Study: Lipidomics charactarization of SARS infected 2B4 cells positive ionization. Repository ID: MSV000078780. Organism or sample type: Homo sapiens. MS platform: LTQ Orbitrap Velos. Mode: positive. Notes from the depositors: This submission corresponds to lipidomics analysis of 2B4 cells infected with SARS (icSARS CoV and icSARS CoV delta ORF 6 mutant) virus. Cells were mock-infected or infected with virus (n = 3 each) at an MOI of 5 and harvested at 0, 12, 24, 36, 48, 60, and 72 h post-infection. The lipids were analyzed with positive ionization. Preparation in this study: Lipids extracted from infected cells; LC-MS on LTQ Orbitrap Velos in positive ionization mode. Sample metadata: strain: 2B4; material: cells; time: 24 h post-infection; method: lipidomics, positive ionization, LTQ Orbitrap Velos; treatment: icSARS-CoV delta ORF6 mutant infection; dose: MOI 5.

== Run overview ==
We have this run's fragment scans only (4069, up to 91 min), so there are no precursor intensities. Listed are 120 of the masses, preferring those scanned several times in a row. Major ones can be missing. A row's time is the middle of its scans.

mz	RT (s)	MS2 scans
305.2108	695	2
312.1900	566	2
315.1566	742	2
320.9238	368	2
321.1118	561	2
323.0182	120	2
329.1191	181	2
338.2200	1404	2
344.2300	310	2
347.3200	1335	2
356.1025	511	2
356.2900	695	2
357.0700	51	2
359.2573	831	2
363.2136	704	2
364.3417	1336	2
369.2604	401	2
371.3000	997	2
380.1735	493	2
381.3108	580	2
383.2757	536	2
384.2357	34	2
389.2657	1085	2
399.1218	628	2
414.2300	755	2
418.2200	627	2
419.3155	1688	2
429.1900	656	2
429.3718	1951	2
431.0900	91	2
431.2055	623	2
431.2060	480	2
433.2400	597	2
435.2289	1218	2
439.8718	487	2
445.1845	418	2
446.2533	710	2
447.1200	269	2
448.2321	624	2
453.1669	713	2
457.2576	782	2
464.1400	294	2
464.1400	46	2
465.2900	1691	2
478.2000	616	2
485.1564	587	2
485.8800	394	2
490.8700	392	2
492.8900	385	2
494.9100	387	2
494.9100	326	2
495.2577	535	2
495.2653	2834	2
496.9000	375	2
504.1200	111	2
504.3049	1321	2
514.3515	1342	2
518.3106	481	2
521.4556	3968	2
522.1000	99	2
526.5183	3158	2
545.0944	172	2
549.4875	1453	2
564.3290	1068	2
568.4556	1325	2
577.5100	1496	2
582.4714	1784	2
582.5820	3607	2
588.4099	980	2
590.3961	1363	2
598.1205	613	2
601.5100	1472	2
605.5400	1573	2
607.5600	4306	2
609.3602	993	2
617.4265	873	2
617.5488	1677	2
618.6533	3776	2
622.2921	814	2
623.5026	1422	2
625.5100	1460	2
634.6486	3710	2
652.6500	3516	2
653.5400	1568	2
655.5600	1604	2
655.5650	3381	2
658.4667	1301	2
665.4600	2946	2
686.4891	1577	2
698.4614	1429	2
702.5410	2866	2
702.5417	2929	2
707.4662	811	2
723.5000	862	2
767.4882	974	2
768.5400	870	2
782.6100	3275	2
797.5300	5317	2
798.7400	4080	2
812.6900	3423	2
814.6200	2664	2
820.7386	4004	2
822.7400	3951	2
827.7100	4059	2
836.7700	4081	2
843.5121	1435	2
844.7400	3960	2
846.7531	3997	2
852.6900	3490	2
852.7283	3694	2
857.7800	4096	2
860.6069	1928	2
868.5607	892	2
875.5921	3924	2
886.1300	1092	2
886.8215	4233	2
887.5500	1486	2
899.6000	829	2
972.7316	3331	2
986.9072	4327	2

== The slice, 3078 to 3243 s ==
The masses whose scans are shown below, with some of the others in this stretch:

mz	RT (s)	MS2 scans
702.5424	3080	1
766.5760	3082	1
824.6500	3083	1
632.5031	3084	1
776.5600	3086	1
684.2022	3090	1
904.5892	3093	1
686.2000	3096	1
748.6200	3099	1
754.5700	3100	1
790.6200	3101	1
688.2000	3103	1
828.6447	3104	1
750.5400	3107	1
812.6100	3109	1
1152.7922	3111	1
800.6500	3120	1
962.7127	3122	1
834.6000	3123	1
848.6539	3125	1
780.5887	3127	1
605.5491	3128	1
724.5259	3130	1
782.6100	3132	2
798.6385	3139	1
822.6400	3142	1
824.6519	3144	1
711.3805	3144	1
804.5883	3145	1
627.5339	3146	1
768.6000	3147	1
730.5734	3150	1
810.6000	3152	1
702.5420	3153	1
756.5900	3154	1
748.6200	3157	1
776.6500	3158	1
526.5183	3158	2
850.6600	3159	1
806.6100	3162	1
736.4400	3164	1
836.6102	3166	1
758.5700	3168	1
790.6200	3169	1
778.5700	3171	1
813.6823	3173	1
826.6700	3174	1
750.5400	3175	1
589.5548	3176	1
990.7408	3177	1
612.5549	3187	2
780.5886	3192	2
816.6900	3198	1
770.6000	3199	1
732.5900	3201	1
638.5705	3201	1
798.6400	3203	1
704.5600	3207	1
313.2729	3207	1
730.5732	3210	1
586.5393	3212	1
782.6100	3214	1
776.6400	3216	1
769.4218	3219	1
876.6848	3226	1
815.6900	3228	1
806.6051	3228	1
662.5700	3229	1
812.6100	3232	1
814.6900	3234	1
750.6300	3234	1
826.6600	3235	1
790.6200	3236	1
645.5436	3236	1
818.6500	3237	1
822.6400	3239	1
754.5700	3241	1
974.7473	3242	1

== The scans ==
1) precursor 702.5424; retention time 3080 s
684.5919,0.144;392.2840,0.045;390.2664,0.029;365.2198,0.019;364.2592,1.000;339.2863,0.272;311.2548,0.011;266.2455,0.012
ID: The ion is C39H77NO7P+. Estimated probability 0.99.
Assigned peaks:
  364.2592 C22H36O4+•

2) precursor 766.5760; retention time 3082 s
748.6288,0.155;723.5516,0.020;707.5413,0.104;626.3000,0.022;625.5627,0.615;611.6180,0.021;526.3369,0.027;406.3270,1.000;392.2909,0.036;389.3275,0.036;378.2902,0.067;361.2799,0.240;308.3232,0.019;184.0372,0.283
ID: Tentative composition C44H81NO7P+. This scan alone may not settle the call.

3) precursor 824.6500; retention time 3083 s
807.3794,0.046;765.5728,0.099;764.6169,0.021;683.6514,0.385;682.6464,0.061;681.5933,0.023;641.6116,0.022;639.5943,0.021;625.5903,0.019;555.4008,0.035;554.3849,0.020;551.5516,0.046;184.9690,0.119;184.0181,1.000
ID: Tentative composition C48H91NO7P+. This scan alone may not settle the call. Much of the strong signal is not assigned to this ion.

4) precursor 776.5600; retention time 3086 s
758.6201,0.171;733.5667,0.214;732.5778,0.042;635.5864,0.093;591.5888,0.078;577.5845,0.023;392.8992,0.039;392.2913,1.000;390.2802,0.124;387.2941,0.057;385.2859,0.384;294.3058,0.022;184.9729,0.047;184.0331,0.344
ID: Tentative composition C45H79NO7P+. This scan alone may not settle the call. Estimated probability 0.68.
Assigned peaks:
  385.2859 C22H42O3P+
  390.2802 C27H36NO+
  392.2913 C20H43NO4P+

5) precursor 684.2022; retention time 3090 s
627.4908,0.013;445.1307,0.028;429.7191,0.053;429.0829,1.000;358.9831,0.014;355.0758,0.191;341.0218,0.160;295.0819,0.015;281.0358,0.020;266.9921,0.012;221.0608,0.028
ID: Likely siloxane background ion. This scan alone may not settle the call. Estimated probability 0.93.

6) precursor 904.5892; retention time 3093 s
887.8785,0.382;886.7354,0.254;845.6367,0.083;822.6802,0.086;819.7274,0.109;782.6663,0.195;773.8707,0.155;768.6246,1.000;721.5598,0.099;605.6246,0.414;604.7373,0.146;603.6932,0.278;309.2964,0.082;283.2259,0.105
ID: Tentative composition C47H87NO13P+.

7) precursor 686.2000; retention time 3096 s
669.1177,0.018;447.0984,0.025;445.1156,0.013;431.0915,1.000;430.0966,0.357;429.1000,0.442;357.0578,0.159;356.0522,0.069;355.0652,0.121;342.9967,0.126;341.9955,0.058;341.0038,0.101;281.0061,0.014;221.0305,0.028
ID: Likely siloxane background ion. This scan alone may not settle the call. Estimated probability 0.93.

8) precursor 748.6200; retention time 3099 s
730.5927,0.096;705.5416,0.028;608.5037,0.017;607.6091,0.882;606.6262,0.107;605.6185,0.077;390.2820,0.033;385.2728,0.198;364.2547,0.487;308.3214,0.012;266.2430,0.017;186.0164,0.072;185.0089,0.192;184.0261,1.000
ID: Tentative composition C42H87NO7P+. This scan alone may not settle the call.

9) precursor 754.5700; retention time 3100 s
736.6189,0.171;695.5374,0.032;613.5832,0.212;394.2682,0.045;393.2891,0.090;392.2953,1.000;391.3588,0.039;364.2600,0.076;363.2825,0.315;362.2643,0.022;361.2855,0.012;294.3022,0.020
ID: Tentative composition C43H81NO7P+. Estimated probability 0.87.
Assigned peaks:
  364.2600 C18H39NO4P+
  392.2953 C27H38NO+

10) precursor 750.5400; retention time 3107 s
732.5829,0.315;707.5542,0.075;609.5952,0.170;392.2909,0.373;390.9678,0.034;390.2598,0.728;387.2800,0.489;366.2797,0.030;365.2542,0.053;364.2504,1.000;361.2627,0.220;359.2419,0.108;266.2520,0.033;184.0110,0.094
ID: Tentative composition C43H77NO7P+. This scan alone may not settle the call.

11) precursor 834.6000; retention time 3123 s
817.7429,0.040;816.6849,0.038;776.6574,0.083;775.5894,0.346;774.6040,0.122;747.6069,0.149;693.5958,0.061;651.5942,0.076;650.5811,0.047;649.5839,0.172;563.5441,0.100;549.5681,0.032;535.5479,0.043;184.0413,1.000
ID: Tentative composition C48H85NO8P+. Much of the strong signal is not assigned to this ion.

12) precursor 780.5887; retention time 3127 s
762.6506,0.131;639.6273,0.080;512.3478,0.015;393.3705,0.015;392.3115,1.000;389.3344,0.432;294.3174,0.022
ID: Tentative composition C45H83NO7P+.

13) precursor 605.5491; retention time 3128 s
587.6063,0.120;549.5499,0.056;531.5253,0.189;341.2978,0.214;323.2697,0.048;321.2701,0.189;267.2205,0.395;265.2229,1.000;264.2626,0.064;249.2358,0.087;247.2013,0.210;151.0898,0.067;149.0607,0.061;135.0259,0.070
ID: The ion is C39H73O4+. This scan alone may not settle the call. Much of the strong signal is not assigned to this ion.

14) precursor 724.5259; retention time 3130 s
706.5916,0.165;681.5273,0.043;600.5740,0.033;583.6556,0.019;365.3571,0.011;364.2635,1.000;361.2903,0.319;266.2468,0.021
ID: Tentative composition C41H75NO7P+. This scan alone may not settle the call. Estimated probability 0.82.
Assigned peaks:
  364.2635 C25H34NO+

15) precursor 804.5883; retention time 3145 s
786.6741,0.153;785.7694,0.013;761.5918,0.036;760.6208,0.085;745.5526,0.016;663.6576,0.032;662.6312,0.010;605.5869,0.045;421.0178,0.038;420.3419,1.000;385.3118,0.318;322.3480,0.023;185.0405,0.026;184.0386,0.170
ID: The ion is C47H83NO7P+. This scan alone may not settle the call.

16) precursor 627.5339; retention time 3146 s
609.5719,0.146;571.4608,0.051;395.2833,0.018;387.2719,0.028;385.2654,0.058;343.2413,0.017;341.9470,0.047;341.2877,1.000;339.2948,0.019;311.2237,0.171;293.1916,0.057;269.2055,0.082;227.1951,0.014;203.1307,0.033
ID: The ion is C41H71O4+. This scan alone may not settle the call. Much of the strong signal is not assigned to this ion.

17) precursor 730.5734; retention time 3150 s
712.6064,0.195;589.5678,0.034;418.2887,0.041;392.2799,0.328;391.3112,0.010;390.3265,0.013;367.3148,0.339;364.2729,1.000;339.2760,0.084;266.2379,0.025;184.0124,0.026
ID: The ion is C41H81NO7P+. This scan alone may not settle the call. Estimated probability 0.94.
Assigned peaks:
  392.2799 C23H38NO4+

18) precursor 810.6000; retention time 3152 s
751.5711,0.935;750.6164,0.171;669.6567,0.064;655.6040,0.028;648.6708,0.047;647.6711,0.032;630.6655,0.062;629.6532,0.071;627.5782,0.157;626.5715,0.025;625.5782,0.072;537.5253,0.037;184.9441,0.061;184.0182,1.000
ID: Tentative composition C46H85NO8P+. This scan alone may not settle the call.

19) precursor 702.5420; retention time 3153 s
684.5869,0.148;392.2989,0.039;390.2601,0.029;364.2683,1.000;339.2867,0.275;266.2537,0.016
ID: Tentative composition C39H77NO7P+.

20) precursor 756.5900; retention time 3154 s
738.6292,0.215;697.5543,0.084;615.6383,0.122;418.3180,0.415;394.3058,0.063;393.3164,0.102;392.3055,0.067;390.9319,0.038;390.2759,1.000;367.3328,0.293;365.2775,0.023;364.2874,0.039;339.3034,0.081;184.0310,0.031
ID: Lipid PE O-38:3 (C43H82NO7P, [M+H]+); chains and positions are not fixed. Estimated probability 0.91.
Assigned peaks:
  339.3034 C25H39+
  390.2759 C20H41NO4P+
  393.3164 C28H41O+
  697.5543 C41H78O6P+ loss of C2H5NO

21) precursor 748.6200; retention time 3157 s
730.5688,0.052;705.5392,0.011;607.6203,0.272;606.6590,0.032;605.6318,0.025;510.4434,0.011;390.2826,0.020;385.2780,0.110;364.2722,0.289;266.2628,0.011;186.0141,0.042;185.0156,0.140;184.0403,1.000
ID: Tentative composition C42H87NO7P+. This scan alone may not settle the call.

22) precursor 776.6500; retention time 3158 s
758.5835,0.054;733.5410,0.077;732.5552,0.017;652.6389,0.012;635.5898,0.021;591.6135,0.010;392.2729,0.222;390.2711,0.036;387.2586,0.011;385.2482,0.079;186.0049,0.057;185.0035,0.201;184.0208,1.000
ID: Tentative composition C44H91NO7P+. This scan alone may not settle the call. Much of the strong signal is not assigned to this ion.

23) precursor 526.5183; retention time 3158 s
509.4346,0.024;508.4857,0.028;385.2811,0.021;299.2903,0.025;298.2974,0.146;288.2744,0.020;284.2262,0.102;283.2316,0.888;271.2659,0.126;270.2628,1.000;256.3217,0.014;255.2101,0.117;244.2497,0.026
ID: The ion is C33H68NO3+. This scan alone may not settle the call.

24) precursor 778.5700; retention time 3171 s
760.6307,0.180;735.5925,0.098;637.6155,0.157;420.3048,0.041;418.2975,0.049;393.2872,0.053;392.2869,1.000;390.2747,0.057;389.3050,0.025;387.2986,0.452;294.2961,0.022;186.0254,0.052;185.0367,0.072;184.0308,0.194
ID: Tentative composition C45H81NO7P+. This scan alone may not settle the call.

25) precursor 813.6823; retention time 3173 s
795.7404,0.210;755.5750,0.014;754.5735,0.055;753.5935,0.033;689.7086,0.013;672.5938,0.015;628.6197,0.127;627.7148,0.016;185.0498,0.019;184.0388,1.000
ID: Tentative composition C47H94N2O6P+. This scan alone may not settle the call. Estimated probability 0.69.
Assigned peaks:
  184.0388 C11H6NO2+

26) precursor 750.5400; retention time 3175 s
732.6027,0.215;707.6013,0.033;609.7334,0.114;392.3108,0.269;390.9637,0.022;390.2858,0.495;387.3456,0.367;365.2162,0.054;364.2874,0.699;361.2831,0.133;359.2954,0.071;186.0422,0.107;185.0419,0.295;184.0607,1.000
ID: Tentative composition C43H77NO7P+. This scan alone may not settle the call. Estimated probability 0.65.
Assigned peaks:
  184.0607 C8H10NO4+
  359.2954 C24H39O2+
  387.3456 C23H47O4+

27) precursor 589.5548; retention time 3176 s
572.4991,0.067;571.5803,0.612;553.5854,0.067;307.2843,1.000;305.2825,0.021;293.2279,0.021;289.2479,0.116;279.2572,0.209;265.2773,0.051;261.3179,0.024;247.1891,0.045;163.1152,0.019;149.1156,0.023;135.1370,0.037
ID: The ion is C39H73O3+. This scan alone may not settle the call. Much of the strong signal is not assigned to this ion.

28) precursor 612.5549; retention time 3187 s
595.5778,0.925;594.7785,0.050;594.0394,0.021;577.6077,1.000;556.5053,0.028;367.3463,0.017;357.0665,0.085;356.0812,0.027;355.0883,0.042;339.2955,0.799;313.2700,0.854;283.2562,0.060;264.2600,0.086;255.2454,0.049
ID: The ion is C37H74NO5+. Much of the strong signal is not assigned to this ion.

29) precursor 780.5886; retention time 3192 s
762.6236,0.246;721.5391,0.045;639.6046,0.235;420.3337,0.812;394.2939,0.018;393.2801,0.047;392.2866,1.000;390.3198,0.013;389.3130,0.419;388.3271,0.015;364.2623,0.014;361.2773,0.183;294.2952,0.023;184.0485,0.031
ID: Likely formula C45H82NO7P ([M+H]+, ion C45H83NO7P+).

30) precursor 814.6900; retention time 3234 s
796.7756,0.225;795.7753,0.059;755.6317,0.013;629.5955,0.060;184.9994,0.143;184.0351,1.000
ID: Tentative composition C51H92NO6+. This scan alone may not settle the call.

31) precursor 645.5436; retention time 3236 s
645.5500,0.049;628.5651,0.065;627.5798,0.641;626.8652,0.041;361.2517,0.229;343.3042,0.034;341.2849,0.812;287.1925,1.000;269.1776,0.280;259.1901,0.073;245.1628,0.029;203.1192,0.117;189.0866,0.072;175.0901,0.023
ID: The ion is C41H73O5+. This scan alone may not settle the call. Much of the strong signal is not assigned to this ion.

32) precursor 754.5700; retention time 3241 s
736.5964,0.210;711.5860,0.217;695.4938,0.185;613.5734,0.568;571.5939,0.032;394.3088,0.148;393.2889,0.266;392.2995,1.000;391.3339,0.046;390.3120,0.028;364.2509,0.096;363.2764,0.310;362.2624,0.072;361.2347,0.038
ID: Tentative composition C43H81NO7P+. This scan alone may not settle the call.

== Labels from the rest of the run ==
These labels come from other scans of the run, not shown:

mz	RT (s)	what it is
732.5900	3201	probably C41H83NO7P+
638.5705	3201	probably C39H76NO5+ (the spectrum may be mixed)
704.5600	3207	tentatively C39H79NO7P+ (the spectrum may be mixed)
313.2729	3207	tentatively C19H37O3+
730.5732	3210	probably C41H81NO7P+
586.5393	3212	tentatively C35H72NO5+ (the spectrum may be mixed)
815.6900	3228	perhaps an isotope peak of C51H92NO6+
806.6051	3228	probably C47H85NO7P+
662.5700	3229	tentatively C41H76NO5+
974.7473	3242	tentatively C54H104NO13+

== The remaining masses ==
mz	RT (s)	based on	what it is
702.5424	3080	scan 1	C39H77NO7P+
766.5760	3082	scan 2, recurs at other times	tentatively C44H81NO7P+ (perhaps background, or a peak's tail)
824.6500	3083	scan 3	tentatively C48H91NO7P+ (the spectrum may be mixed)
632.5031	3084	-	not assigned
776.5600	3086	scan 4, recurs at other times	tentatively C45H79NO7P+ (perhaps background, or a peak's tail)
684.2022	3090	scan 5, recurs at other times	probably a siloxane background ion (perhaps background, or a peak's tail)
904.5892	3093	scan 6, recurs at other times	tentatively C47H87NO13P+ (perhaps background, or a peak's tail)
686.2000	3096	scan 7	probably a siloxane background ion
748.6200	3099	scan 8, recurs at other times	tentatively C42H87NO7P+ (perhaps background, or a peak's tail)
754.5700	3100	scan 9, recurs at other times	tentatively C43H81NO7P+ (perhaps background, or a peak's tail)
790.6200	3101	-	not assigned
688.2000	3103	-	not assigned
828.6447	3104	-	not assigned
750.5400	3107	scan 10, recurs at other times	tentatively C43H77NO7P+ (perhaps background, or a peak's tail)
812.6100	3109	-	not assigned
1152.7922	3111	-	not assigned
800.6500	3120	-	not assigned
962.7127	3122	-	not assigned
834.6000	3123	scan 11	tentatively C48H85NO8P+ (the spectrum may be mixed)
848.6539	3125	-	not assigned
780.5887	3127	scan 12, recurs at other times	tentatively C45H83NO7P+ (perhaps background, or a peak's tail)
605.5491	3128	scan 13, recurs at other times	probably C39H73O4+ (the spectrum may be mixed) (perhaps background, or a peak's tail)
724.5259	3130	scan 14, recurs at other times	tentatively C41H75NO7P+ (perhaps background, or a peak's tail)
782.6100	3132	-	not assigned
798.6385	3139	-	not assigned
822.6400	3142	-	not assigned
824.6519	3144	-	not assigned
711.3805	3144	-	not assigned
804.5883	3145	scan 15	probably C47H83NO7P+
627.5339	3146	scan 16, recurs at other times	probably C41H71O4+ (the spectrum may be mixed) (perhaps background, or a peak's tail)
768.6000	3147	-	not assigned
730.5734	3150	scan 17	probably C41H81NO7P+
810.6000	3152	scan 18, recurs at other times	tentatively C46H85NO8P+ (perhaps background, or a peak's tail)
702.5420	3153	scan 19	tentatively C39H77NO7P+
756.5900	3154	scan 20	PE O-38:3, C43H82NO7P [M+H]+
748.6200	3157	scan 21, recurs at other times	tentatively C42H87NO7P+ (perhaps background, or a peak's tail)
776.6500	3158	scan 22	tentatively C44H91NO7P+ (the spectrum may be mixed)
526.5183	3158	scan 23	probably C33H68NO3+
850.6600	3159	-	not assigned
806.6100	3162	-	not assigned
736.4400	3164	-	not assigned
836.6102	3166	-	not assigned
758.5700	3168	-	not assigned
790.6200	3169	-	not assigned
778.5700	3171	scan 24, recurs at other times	tentatively C45H81NO7P+ (perhaps background, or a peak's tail)
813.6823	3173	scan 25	tentatively C47H94N2O6P+
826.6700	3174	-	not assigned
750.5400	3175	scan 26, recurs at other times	tentatively C43H77NO7P+ (perhaps background, or a peak's tail)
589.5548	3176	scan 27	probably C39H73O3+ (the spectrum may be mixed)
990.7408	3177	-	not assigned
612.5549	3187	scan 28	probably C37H74NO5+ (the spectrum may be mixed)
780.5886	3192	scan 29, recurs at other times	probably C45H82NO7P [M+H]+ (perhaps background, or a peak's tail)
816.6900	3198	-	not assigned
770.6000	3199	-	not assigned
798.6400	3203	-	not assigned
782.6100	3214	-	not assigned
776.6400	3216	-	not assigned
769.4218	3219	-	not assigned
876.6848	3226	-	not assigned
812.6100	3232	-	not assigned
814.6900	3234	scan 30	tentatively C51H92NO6+
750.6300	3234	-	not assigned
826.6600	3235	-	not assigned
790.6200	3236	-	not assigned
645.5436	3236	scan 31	probably C41H73O5+ (the spectrum may be mixed)
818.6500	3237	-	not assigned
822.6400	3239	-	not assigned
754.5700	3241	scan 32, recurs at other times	tentatively C43H81NO7P+ (perhaps background, or a peak's tail)